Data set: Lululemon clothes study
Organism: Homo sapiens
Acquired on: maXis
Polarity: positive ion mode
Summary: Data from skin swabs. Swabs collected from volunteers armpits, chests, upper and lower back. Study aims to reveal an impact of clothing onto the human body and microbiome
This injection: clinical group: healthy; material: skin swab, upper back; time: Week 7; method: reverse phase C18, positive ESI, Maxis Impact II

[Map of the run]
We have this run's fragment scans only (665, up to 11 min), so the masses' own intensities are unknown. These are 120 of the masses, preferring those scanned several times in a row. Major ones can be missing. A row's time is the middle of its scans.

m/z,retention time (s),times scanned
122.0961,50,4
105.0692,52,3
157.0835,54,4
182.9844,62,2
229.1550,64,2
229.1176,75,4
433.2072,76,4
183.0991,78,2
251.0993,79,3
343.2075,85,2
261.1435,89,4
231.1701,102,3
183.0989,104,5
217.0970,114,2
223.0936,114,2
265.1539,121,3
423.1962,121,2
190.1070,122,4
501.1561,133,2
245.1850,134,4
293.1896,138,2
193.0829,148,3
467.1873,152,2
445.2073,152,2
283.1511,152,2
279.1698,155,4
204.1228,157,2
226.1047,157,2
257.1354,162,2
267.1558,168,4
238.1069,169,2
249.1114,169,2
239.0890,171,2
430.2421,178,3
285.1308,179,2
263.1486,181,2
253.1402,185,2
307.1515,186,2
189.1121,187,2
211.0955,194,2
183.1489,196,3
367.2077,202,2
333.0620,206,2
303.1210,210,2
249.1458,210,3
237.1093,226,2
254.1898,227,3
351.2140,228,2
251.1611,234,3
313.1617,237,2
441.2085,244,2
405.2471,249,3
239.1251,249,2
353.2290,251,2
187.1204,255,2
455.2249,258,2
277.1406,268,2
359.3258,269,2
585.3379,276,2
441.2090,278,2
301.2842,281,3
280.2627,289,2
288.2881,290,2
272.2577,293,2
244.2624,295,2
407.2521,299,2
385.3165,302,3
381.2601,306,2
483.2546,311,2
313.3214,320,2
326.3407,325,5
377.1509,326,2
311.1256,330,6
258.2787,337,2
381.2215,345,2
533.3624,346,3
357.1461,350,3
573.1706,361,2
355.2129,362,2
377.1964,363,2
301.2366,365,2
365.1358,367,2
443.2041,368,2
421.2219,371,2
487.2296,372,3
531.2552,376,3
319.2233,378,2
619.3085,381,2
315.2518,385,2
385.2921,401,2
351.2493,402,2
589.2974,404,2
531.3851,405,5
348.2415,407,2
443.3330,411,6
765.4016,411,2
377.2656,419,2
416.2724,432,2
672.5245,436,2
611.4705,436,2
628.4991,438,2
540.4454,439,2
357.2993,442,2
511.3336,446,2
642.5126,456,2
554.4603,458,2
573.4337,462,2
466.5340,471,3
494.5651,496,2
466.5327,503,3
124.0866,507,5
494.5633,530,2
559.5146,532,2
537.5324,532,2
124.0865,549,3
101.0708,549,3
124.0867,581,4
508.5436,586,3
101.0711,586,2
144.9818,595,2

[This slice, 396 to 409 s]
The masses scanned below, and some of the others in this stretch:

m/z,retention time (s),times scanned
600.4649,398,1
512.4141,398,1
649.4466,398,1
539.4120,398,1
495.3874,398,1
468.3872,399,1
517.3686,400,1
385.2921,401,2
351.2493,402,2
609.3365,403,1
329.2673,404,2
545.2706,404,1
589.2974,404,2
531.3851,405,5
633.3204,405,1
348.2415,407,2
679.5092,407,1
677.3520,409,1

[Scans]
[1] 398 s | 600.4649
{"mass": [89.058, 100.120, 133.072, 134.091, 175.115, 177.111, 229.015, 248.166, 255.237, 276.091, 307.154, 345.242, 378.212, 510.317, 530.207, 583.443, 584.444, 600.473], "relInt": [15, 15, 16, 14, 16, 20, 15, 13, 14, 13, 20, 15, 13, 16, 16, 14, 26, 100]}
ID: The ion is C30H66NO10+. This scan alone may not settle the call.

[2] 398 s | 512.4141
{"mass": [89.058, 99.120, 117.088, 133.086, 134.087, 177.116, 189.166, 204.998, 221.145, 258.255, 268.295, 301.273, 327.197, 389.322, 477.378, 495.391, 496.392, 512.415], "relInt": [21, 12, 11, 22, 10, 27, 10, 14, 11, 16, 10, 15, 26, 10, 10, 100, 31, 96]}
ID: Tentative composition C26H58NO8+.
Peaks: m/z 89.058 C4H9O2+; m/z 133.086 C6H13O3+; m/z 189.166 C14H21+; m/z 477.378 C26H53O7+ loss of H2O + NH3; m/z 495.391 C26H55O8+ loss of NH3; m/z 512.415 C26H58NO8+ precursor

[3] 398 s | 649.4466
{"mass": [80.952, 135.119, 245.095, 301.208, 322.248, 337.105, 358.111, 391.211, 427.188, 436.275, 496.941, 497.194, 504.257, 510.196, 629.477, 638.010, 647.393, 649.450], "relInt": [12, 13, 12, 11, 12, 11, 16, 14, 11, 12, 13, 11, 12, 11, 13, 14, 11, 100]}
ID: Tentative composition C32H66NaO11+. This ion alone may not settle the call. Much of the strong signal is not assigned to this ion.

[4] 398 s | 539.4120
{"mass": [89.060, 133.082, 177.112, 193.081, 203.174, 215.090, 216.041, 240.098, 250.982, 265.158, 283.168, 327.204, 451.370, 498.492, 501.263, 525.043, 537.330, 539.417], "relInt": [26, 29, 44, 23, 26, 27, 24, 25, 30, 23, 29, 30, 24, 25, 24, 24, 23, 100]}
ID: Tentative composition C28H59O9+.

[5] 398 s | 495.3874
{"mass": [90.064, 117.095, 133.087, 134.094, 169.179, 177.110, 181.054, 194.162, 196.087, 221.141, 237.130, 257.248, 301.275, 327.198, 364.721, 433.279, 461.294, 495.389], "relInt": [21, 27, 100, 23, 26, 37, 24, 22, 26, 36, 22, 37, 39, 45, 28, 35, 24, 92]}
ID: Tentative composition C26H55O8+. Much of the strong signal is not assigned to this ion.

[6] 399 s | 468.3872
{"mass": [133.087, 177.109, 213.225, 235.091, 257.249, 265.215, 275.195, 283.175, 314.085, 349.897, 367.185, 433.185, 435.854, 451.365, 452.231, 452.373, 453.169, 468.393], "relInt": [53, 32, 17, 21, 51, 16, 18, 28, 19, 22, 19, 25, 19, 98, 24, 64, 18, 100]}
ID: Tentative composition C24H54NO7+.

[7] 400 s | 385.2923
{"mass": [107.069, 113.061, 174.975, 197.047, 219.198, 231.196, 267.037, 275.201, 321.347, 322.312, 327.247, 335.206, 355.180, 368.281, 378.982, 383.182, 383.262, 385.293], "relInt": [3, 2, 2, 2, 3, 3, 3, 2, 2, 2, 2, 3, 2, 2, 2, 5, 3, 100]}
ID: The ion is C20H42NaO5+. This ion alone may not settle the call.

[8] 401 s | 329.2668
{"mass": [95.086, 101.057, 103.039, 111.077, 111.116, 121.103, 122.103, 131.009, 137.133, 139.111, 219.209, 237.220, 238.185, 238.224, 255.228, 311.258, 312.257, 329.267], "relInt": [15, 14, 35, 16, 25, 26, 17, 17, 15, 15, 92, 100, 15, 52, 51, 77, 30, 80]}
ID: Likely the lipid MG 16:1 (C19H36O4, [M+H]+).

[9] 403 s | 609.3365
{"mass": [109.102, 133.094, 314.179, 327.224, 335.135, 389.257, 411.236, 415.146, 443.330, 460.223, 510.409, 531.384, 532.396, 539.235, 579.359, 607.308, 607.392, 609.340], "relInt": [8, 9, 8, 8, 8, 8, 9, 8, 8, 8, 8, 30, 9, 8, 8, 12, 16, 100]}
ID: Fragments with one fitting formula: 109.102 C8H13+.

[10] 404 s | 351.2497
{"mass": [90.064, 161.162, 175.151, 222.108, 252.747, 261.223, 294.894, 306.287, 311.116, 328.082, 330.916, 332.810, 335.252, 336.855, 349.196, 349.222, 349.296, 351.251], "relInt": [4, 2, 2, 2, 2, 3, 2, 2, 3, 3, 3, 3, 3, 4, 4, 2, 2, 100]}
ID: Elutes with scan 8, and the two masses fit one molecule, C19H36O4, as [M+H]+ there and [M+Na]+ here. The ion is then C19H36NaO4+.

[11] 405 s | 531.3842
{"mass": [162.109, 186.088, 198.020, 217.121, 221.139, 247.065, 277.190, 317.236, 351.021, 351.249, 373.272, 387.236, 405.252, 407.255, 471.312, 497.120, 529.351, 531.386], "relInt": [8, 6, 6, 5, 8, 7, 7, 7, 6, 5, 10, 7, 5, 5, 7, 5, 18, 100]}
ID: Tentative composition C27H56NaO8+. This ion alone may not settle the call.

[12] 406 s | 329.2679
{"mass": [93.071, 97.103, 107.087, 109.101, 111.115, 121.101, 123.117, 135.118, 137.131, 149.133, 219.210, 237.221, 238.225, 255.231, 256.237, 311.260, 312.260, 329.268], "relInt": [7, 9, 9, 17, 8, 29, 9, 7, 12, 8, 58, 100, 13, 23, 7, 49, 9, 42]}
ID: The ion is C19H37O4+.
Peaks: m/z 93.071 C7H9+; m/z 97.103 C7H13+; m/z 107.087 C8H11+; m/z 109.101 C8H13+; m/z 111.115 C8H15+; m/z 121.101 C9H13+; m/z 123.117 C9H15+; m/z 135.118 C10H15+; m/z 137.131 C10H17+; m/z 149.133 C11H17+; m/z 219.210 C16H27+; m/z 237.221 C16H29O+ loss of C3H8O3; m/z 255.231 C16H31O2+ loss of C3H6O2; m/z 311.260 C19H35O3+ loss of H2O; m/z 329.268 C19H37O4+ precursor

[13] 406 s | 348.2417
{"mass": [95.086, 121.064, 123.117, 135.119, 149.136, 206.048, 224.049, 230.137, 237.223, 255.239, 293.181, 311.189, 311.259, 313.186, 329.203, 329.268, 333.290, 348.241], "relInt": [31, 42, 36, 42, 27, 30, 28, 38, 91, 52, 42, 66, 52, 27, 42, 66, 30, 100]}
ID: Fragments with one fitting formula: 135.119 C10H15+.

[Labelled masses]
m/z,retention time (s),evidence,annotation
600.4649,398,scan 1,probably C30H66NO10+
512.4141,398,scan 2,tentatively C26H58NO8+
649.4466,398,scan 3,"tentatively C32H66NaO11+ (the spectrum may be mixed), in a PEG-type series, so probably a contaminant"
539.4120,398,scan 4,tentatively C28H59O9+
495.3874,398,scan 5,tentatively C26H55O8+ (the spectrum may be mixed)
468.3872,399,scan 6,tentatively C24H54NO7+
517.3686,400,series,"likely a PEG-type polymer or detergent, in a series with steps of C2H4O"
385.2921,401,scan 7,probably C20H42NaO5+
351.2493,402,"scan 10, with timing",probably [M+Na]+ of the molecule that gives 329.2673 (likely MG 16:1)
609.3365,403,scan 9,unknown
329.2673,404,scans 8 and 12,"likely MG 16:1, C19H36O4 [M+H]+"
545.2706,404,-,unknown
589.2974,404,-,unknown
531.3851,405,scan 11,tentatively C27H56NaO8+
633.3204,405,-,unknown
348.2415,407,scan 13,unknown
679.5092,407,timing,probably [2M+Na]+ of the molecule that gives 329.2673 (likely MG 16:1)
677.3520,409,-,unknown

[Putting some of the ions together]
- At 404 s, 3 masses probably come from one molecule, likely MG 16:1 (C19H36O4): 329.2673 [M+H]+, 351.2493 [M+Na]+ and 679.5092 [2M+Na]+.